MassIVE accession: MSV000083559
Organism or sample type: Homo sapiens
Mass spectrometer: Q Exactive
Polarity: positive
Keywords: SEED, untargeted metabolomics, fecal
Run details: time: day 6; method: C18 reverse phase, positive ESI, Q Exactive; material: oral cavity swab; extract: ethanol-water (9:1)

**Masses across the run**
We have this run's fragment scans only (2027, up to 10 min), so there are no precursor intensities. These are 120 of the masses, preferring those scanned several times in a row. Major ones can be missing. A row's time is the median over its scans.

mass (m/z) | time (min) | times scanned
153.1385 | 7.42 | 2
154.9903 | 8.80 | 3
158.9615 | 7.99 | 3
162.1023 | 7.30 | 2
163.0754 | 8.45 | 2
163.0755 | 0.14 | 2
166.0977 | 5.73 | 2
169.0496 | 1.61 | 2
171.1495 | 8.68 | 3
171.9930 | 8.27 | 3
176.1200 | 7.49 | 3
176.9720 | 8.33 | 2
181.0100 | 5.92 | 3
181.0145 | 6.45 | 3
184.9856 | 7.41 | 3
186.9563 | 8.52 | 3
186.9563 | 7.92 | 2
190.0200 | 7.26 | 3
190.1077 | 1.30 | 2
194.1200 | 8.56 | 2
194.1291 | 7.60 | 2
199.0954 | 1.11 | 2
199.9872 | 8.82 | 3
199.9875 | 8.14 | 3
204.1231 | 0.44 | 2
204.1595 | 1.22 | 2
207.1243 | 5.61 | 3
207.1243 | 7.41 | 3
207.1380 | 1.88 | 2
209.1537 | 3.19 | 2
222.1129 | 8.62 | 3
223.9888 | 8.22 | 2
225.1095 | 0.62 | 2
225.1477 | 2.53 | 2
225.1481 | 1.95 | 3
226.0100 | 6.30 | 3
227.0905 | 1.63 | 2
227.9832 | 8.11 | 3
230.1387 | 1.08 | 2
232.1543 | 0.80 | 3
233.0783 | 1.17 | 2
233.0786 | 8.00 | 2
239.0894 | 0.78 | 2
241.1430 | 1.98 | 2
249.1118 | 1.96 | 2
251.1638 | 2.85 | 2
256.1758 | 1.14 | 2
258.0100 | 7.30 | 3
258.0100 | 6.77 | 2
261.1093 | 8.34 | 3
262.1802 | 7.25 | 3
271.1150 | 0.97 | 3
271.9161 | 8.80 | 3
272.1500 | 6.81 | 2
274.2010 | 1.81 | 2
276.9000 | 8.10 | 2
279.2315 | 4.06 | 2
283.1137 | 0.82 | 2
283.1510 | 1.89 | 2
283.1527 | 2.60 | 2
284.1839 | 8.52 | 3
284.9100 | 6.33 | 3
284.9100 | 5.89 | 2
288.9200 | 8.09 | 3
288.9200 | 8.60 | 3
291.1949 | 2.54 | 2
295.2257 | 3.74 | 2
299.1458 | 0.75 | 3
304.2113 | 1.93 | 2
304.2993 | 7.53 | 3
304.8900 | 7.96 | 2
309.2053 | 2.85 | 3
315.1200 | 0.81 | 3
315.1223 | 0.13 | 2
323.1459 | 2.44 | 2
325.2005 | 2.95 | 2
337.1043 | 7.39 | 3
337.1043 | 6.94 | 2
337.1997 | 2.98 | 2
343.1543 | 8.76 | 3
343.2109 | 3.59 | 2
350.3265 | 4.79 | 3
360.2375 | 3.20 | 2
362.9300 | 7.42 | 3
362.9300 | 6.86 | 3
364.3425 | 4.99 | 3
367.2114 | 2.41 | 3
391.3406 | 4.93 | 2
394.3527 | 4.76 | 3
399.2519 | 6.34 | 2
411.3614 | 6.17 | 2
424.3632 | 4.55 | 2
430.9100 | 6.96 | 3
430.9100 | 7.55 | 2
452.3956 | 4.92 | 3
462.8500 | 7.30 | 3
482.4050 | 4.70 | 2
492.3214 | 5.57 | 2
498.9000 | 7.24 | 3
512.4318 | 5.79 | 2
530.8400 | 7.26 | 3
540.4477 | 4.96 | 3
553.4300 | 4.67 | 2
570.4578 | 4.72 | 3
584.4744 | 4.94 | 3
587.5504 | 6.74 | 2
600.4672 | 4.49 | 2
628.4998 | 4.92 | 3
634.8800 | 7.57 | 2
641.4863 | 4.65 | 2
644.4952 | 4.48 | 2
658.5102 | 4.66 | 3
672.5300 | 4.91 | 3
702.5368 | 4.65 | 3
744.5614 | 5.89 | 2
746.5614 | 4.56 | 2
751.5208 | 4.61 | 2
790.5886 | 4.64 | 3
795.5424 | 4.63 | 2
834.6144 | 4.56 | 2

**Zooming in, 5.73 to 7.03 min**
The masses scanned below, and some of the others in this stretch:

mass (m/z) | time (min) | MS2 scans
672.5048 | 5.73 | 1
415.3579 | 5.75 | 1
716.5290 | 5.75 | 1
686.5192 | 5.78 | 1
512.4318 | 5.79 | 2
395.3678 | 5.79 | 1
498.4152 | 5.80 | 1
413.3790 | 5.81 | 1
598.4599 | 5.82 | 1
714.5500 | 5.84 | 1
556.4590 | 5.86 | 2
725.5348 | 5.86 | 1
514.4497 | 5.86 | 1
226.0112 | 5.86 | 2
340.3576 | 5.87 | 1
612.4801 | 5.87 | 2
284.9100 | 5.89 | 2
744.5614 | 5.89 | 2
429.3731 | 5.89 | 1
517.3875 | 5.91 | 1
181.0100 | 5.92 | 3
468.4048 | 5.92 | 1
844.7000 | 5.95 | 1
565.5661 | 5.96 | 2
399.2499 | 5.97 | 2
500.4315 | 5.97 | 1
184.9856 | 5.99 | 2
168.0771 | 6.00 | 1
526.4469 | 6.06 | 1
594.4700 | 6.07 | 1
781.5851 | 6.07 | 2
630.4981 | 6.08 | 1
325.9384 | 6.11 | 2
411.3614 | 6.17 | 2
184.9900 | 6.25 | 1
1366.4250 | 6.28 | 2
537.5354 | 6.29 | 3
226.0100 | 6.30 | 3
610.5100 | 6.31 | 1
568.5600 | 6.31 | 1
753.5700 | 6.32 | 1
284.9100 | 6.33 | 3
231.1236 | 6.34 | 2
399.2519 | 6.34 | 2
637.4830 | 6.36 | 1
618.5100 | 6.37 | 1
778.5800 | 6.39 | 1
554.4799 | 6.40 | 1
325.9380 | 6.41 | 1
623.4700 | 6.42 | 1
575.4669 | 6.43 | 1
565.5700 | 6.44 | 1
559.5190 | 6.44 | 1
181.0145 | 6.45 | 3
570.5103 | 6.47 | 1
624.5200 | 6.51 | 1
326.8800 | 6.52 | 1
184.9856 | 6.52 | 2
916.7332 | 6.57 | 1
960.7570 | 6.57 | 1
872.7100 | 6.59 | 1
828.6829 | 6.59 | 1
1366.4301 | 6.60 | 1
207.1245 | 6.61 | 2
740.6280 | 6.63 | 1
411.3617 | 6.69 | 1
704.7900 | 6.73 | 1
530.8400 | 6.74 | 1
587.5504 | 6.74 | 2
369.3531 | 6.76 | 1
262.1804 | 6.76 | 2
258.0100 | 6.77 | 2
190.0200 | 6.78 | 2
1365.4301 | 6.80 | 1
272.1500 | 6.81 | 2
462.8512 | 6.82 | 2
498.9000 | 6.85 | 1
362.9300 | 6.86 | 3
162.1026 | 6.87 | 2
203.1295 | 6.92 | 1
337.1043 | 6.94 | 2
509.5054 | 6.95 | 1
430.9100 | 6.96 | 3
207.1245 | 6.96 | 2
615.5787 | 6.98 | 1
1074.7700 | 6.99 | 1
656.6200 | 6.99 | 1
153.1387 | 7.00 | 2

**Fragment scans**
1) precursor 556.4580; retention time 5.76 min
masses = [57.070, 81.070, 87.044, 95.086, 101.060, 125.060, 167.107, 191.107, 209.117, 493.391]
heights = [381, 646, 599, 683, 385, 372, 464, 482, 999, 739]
The ion is C32H62NO6+. Confidence 0.95.
Peak formulas, by exact mass: 57.070: C4H9+ | 81.070: C6H9+ | 87.044: C4H7O2+ | 95.086: C7H11+ | 101.060: C5H9O2+ | 125.060: C7H9O2+ | 167.107: C10H15O2+ | 191.107: C12H15O2+ | 209.117: C12H17O3+ | 493.391: C30H53O5+

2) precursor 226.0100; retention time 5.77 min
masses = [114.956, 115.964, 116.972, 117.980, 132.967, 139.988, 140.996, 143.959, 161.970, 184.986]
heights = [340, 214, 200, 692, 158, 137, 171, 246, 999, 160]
Reads as inorganic or metal-containing ion. Confidence 0.80.

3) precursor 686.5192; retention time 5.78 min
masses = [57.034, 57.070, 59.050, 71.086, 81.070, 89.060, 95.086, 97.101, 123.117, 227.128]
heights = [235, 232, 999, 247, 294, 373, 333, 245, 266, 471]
Tentative composition C38H72NO9+.
Peak formulas, by exact mass: 57.034: C3H5O+ | 57.070: C4H9+ | 59.050: C3H7O+ | 71.086: C5H11+ | 81.070: C6H9+ | 95.086: C7H11+ | 97.101: C7H13+ | 123.117: C9H15+ | 227.128: C12H19O4+

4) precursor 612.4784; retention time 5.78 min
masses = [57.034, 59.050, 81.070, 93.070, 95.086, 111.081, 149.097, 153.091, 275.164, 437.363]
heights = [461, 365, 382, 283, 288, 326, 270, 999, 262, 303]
Tentative composition C35H66NO7+. A better scan would help confirm this. Confidence 0.70.
Peak formulas, by exact mass: 57.034: C3H5O+ | 59.050: C3H7O+ | 81.070: C6H9+ | 93.070: C7H9+ | 95.086: C7H11+ | 111.081: C7H11O+ | 149.097: C10H13O+ | 153.091: C9H13O2+ | 275.164: C17H23O3+ | 437.363: C27H49O4+

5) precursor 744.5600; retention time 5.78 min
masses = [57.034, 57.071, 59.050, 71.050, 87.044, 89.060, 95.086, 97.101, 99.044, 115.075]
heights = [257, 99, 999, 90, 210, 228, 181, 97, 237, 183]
Tentative composition C41H78NO10+.
Peak formulas, by exact mass: 57.034: C3H5O+ | 57.071: C4H9+ | 59.050: C3H7O+ | 71.050: C4H7O+ | 87.044: C4H7O2+ | 95.086: C7H11+ | 97.101: C7H13+ | 99.044: C5H7O2+ | 115.075: C6H11O2+

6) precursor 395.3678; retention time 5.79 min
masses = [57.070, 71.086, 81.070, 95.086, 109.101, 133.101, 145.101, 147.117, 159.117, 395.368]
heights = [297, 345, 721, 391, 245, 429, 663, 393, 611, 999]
Ion C29H47+, likely [M+H-2H2O]+ of C29H50O2; structure open. Confidence 0.86. Likely class: Steroids and steroid derivatives.
Peak formulas, by exact mass: 57.070: C4H9+ | 71.086: C5H11+ | 81.070: C6H9+ | 95.086: C7H11+ | 109.101: C8H13+ | 133.101: C10H13+ | 145.101: C11H13+ | 147.117: C11H15+ | 159.117: C12H15+ | 395.368: precursor

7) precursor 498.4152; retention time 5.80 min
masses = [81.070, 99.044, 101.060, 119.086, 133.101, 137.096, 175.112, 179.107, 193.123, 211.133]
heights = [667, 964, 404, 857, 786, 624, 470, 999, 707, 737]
Tentative composition C29H56NO5+. Another ion of the same compound would help confirm this. Confidence 0.82.
Peak formulas, by exact mass: 81.070: C6H9+ | 99.044: C5H7O2+ | 101.060: C5H9O2+ | 119.086: C9H11+ | 133.101: C10H13+ | 137.096: C9H13O+ | 175.112: C12H15O+ | 179.107: C11H15O2+ | 193.123: C12H17O2+ | 211.133: C12H19O3+

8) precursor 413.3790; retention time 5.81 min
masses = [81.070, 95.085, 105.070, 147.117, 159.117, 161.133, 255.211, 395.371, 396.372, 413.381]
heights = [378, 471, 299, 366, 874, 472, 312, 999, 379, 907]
Comes out with scan 6, and the two masses fit one molecule, C29H50O2, as [M+H-2H2O]+ there and [M+H-H2O]+ here. That would make the ion C29H49O+.
Peak formulas, by exact mass: 81.070: C6H9+ | 95.085: C7H11+ | 105.070: C8H9+ | 147.117: C11H15+ | 159.117: C12H15+ | 161.133: C12H17+ | 255.211: C19H27+ | 413.381: precursor

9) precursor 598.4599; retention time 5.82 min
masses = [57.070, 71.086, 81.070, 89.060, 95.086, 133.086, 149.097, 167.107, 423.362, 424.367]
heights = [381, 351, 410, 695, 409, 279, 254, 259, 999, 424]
Small ions: 95.086 C7H11+, 89.060 C4H9O2+, 81.070 C6H9+, 71.086 C5H11+, 57.070 C4H9+. Commonly read as 89.060 (polyethylene glycol unit), though other structures fit.

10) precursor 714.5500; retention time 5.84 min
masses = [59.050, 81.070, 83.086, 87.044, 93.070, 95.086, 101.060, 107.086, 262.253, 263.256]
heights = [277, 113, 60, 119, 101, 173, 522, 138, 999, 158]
A weak lead: HexCer 34:2;O3, C40H75NO9, [M+H]+. Confidence 0.61.
Peak formulas, by exact mass: 59.050: C3H7O+ | 81.070: C6H9+ | 83.086: C6H11+ | 87.044: C4H7O2+ | 93.070: C7H9+ | 95.086: C7H11+ | 101.060: C5H9O2+ | 107.086: C8H11+ | 262.253: C18H32N+

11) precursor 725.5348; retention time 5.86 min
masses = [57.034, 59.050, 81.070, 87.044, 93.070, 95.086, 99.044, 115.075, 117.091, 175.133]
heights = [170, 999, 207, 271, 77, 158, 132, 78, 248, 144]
Small ions: 95.086 C7H11+, 93.070 C7H9+, 87.044 C4H7O2+, 81.070 C6H9+, 59.050 C3H7O+, 57.034 C3H5O+. Tentative formulas, best first: C45H73O7+ 0.26.

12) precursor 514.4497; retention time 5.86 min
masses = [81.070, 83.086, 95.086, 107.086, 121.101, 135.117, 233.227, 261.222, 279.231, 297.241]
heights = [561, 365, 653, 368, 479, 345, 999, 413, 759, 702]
Small ions: 135.117 C10H15+, 121.101 C9H13+, 107.086 C8H11+, 95.086 C7H11+, 83.086 C6H11+, 81.070 C6H9+. Tentative formulas, best first: C30H60NO5+ 0.36.

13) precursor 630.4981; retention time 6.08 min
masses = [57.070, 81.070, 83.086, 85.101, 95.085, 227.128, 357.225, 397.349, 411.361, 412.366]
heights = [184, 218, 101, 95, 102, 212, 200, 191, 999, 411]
Small ions: 95.085 C7H11+, 85.101 C6H13+, 83.086 C6H11+, 81.070 C6H9+, 57.070 C4H9+.

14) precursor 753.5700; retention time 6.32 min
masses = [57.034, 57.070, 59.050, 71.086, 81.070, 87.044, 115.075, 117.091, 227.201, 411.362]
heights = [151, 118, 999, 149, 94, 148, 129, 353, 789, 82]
Small ions: 87.044 C4H7O2+, 81.070 C6H9+, 71.086 C5H11+, 59.050 C3H7O+, 57.070 C4H9+, 57.034 C3H5O+. Tentative formulas, best first: C47H77O7+ 0.12.

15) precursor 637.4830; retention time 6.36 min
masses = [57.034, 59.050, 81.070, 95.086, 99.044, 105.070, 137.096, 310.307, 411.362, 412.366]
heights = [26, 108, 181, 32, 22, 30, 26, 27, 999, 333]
Small ions: 81.070 C6H9+, 59.050 C3H7O+.

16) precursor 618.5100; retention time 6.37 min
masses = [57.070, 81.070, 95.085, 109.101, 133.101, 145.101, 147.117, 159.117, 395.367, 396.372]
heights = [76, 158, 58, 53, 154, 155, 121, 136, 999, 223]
Ion C38H68NO5+, likely [M+NH4]+ of C38H64O5; structure open. Confidence 0.75.
Peak formulas, by exact mass: 57.070: C4H9+ | 81.070: C6H9+ | 95.085: C7H11+ | 109.101: C8H13+ | 133.101: C10H13+ | 145.101: C11H13+ | 147.117: C11H15+ | 159.117: C12H15+ | 395.367: C29H47+

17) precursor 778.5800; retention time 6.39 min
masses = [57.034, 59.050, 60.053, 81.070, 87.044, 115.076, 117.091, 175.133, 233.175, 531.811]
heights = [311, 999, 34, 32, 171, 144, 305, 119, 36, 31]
Probably HexCer 37:2;O3, C43H81NO9, as [M+Na]+. Another ion of the same compound would help confirm this. Confidence 0.87.
Peak formulas, by exact mass: 57.034: C3H5O+ | 59.050: C3H7O+ | 87.044: C4H7O2+ | 115.076: C6H11O2+ | 117.091: C6H13O2+ | 175.133: C9H19O3+

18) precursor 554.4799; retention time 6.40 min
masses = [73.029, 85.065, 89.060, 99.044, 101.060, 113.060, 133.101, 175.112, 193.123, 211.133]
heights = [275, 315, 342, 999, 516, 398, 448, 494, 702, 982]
Small ions: 133.101 C10H13+, 89.060 C4H9O2+, 73.029 C3H5O2+. Commonly read as 89.060 (polyethylene glycol unit), though other structures fit.

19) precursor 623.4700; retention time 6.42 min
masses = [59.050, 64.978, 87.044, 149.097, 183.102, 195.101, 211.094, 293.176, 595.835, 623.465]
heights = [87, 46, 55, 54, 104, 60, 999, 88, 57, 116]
Appears at about the same time as scan 16, and together they fit one molecule, C38H64O5, as [M+NH4]+ there and [M+Na]+ here. From this scan alone: Small ions: 149.097 C10H13O+, 87.044 C4H7O2+, 59.050 C3H7O+.

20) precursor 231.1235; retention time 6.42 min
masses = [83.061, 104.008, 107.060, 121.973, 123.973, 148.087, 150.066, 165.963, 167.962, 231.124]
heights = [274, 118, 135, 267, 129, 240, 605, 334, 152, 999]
The ion is C12H15N4O+. A better scan would help confirm this.

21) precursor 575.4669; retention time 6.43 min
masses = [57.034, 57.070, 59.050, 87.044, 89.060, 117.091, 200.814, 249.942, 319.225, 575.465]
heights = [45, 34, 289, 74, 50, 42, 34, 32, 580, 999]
Ion C34H64NaO5+, likely [M+Na]+ of C34H64O5; structure open. Another ion of the same compound would help confirm this. Confidence 0.74.
Peak formulas, by exact mass: 57.034: C3H5O+ | 57.070: C4H9+ | 59.050: C3H7O+ | 87.044: C4H7O2+ | 117.091: C6H13O2+ | 319.225: C18H32NaO3+ | 575.465: precursor

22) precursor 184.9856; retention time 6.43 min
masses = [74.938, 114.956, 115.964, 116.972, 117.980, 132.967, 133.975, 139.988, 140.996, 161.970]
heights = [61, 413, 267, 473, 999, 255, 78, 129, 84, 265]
Reads as inorganic or metal-containing ion. Confidence 0.80.

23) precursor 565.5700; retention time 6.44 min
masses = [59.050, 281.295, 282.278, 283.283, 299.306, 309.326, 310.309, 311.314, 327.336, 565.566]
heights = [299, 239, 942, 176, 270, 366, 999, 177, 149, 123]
Likely N-[2-(hexadecanoylamino)ethyl]octadecanamide, CCCCCCCCCCCCCCCCCC(=O)NCCNC(=O)CCCCCCCCCCCCCCC or a close isomer (C36H72N2O2, [M+H]+). Confidence 0.78. Likely class: Fatty Acyls.
Peak formulas, by exact mass: 59.050: C3H7O+ | 281.295: C18H37N2+ | 282.278: C18H36NO+ | 299.306: C18H39N2O+ | 309.326: C20H41N2+ | 310.309: C20H40NO+ | 327.336: C20H43N2O+ | 565.566: precursor

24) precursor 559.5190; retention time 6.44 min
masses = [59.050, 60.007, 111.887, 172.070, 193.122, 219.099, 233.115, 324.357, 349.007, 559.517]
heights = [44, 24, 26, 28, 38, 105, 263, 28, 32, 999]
Tentative composition C36H67N2O2+. A better scan would help confirm this.

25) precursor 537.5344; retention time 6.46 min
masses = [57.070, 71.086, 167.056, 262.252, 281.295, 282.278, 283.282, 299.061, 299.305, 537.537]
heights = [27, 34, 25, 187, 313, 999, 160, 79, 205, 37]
Ion C34H69N2O2+, likely [M+H]+ of C34H68N2O2; structure open. Confidence 0.97.
Peak formulas, by exact mass: 262.252: C18H32N+ | 281.295: C18H37N2+ | 282.278: C18H36NO+ | 299.305: C18H39N2O+ | 537.537: precursor
Chance of each structure for C34H68N2O2 [M+H]+: N-[2-(hexadecanoylamino)ethyl]hexadecanamide, CCCCCCCCCCCCCCCC(=O)NCCNC(=O)CCCCCCCCCCCCCCC (45%) | 2-hexyl-N-[2-(2-hexyldecanoylamino)ethyl]decanamide, CCCCCCCCC(CCCCCC)C(=O)NCCNC(=O)C(CCCCCC)CCCCCCCC (4%) | something else (51%)

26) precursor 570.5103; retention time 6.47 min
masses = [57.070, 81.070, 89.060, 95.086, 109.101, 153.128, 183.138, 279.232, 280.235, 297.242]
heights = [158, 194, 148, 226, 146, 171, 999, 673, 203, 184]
Elutes with scan 21, and together they fit one molecule, C34H64O5, as [M+Na]+ there and [M+NH4]+ here. The ion is then C34H68NO5+.
Peak formulas, by exact mass: 57.070: C4H9+ | 81.070: C6H9+ | 95.086: C7H11+ | 109.101: C8H13+ | 153.128: C10H17O+ | 183.138: C11H19O2+ | 279.232: C18H31O2+ | 297.242: C18H33O3+

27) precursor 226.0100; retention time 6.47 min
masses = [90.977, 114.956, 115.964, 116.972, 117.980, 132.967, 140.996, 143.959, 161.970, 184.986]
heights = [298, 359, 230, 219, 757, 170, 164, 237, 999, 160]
Reads as inorganic or metal-containing ion. Confidence 0.80.

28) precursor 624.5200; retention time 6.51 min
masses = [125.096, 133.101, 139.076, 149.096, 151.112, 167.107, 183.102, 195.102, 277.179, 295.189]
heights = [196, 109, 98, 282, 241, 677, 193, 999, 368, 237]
Tentative composition C37H70NO6+. Confidence 0.52.
Peak formulas, by exact mass: 125.096: C8H13O+ | 133.101: C10H13+ | 139.076: C8H11O2+ | 149.096: C10H13O+ | 151.112: C10H15O+ | 167.107: C10H15O2+ | 183.102: C10H15O3+ | 195.102: C11H15O3+ | 277.179: C17H25O3+ | 295.189: C17H27O4+

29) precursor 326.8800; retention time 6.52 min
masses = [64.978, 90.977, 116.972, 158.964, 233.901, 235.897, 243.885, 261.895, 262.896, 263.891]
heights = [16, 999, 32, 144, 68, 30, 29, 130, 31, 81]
Reads as inorganic or metal-containing ion. Confidence 0.80.

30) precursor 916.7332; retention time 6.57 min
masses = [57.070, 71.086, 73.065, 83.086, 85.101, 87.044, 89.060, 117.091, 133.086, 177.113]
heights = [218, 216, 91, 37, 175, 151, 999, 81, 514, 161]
Tentative composition C59H98NO6+. A better scan would help confirm this. Confidence 0.77.
Peak formulas, by exact mass: 57.070: C4H9+ | 71.086: C5H11+ | 73.065: C4H9O+ | 85.101: C6H13+ | 87.044: C4H7O2+ | 117.091: C6H13O2+

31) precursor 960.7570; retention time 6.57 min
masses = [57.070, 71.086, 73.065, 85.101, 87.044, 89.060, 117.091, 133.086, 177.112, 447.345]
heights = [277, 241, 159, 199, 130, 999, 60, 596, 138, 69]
Ion C50H106NO15+, likely [M+NH4]+ of C50H102O15; structure open. Confidence 0.89.
Peak formulas, by exact mass: 57.070: C4H9+ | 71.086: C5H11+ | 73.065: C4H9O+ | 85.101: C6H13+ | 87.044: C4H7O2+ | 89.060: C4H9O2+ | 117.091: C6H13O2+ | 133.086: C6H13O3+ | 177.112: C8H17O4+ | 447.345: C28H47O4+
Chance of each structure for C50H102O15 [M+NH4]+: CCCCCCCCCCCCCCCCCCCCCCOCCOCCOCCOCCOCCOCCOCCOCCOCCOCCOCCOCCOCCOCCO (in silico) (15%) | something else (85%)

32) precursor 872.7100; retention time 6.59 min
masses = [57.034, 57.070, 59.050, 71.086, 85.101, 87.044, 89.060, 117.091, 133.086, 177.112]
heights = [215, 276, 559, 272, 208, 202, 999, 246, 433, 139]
Tentative composition C46H98NO13+. A better scan would help confirm this. Confidence 0.72.
Peak formulas, by exact mass: 57.034: C3H5O+ | 57.070: C4H9+ | 59.050: C3H7O+ | 71.086: C5H11+ | 85.101: C6H13+ | 87.044: C4H7O2+ | 117.091: C6H13O2+

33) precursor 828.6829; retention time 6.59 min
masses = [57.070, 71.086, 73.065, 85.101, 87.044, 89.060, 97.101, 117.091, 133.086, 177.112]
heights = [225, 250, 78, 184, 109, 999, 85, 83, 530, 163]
Tentative composition C44H94NO12+. Confidence 0.69.
Peak formulas, by exact mass: 57.070: C4H9+ | 71.086: C5H11+ | 73.065: C4H9O+ | 85.101: C6H13+ | 87.044: C4H7O2+ | 97.101: C7H13+ | 117.091: C6H13O2+
Chance of each structure for C44H90O12 [M+NH4]+: CCCCCCCCCCCCCCCCCCCCCCOCCOCCOCCOCCOCCOCCOCCOCCOCCOCCOCCO (in silico) (17%) | something else (83%)

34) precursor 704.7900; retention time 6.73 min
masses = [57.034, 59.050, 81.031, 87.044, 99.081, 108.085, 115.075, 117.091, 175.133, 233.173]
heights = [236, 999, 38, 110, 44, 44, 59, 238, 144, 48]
Small ions: 87.044 C4H7O2+, 59.050 C3H7O+, 57.034 C3H5O+.

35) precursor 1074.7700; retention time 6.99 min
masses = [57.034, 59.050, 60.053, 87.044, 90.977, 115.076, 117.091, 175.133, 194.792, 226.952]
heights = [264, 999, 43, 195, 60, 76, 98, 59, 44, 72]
Small ions: 87.044 C4H7O2+, 59.050 C3H7O+, 57.034 C3H5O+.

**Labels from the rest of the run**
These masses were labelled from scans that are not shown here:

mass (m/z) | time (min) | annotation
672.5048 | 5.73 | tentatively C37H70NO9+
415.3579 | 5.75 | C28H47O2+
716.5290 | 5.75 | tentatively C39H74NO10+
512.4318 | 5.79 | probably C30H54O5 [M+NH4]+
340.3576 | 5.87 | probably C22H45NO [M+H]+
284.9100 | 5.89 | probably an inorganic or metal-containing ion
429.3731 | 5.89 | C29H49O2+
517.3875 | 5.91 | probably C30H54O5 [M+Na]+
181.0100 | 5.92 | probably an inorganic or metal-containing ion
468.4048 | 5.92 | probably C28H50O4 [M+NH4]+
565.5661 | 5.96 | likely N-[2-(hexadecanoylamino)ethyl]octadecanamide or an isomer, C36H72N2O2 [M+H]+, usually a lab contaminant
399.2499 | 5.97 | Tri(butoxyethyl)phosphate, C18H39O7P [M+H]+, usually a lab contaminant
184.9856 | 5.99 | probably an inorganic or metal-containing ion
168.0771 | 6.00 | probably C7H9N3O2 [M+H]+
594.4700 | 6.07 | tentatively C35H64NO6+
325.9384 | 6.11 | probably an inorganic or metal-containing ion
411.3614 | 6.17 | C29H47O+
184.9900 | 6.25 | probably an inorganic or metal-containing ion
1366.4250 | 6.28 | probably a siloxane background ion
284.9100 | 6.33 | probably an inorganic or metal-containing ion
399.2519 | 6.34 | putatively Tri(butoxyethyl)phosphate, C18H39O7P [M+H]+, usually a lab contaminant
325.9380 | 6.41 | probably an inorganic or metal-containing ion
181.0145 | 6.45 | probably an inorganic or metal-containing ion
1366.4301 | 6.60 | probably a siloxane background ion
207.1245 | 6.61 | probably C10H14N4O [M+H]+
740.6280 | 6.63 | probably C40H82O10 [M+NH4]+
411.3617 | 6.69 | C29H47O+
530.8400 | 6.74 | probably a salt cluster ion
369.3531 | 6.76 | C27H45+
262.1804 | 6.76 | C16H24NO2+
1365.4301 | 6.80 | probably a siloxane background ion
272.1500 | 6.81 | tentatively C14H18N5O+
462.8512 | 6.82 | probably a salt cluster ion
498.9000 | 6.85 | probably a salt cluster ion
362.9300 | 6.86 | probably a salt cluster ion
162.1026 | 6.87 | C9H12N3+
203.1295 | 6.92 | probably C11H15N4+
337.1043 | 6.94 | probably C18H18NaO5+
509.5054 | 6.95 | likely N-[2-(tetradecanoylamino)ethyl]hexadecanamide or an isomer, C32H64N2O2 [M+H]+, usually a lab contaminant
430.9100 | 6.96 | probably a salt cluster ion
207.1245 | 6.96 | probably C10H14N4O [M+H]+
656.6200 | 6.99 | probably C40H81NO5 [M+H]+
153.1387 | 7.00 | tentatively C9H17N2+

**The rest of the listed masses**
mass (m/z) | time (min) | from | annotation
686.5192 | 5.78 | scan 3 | tentatively C38H72NO9+
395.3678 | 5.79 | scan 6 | probably C29H50O2 [M+H-2H2O]+
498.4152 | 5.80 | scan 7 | tentatively C29H56NO5+
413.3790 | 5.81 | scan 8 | C29H49O+
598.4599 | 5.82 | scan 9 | unknown
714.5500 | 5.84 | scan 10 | tentatively HexCer 34:2;O3, C40H75NO9 [M+H]+
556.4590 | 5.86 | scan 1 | C32H62NO6+
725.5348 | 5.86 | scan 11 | unknown
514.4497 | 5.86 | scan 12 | unknown
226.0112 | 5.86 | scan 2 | probably an inorganic or metal-containing ion
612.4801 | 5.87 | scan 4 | tentatively C35H66NO7+
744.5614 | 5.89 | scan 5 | tentatively C41H78NO10+
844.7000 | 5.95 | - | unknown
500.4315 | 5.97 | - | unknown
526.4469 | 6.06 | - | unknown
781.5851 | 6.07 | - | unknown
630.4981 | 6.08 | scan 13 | unknown
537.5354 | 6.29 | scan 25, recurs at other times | probably C34H68N2O2 [M+H]+ (perhaps background, or a peak's tail)
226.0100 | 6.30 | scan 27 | probably an inorganic or metal-containing ion
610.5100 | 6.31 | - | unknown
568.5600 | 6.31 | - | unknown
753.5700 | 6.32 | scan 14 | unknown
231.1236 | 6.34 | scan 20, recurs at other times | probably C12H15N4O+ (perhaps background, or a peak's tail)
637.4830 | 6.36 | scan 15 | unknown
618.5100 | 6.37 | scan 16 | probably C38H64O5 [M+NH4]+
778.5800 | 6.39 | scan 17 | likely HexCer 37:2;O3, C43H81NO9 [M+Na]+
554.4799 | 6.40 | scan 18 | unknown
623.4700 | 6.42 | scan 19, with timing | probably [M+Na]+ of the molecule that gives 618.5100 (C38H64O5)
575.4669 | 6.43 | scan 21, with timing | probably [M+Na]+ of the molecule that gives 570.5103 (C34H64O5)
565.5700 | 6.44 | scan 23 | likely N-[2-(hexadecanoylamino)ethyl]octadecanamide or an isomer, C36H72N2O2 [M+H]+, usually a lab contaminant
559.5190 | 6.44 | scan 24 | tentatively C36H67N2O2+
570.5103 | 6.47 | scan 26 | probably C34H64O5 [M+NH4]+
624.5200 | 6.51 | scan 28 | tentatively C37H70NO6+
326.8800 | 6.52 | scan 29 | probably an inorganic or metal-containing ion
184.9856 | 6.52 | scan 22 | probably an inorganic or metal-containing ion
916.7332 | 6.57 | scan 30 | tentatively C59H98NO6+
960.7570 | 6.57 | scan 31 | probably C50H102O15 [M+NH4]+
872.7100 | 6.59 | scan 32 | tentatively C46H98NO13+
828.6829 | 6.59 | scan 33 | tentatively C44H94NO12+
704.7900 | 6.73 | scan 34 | unknown
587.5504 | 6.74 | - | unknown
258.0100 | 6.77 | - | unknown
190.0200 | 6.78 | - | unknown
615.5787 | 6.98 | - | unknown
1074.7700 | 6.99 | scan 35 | unknown

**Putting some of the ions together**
- At 6.37 min, 2 masses probably come from one molecule, C38H64O5: 618.5100 [M+NH4]+ and 623.4700 [M+Na]+.
- At 6.47 min, 2 masses probably come from one molecule, C34H64O5: 570.5103 [M+NH4]+ and 575.4669 [M+Na]+.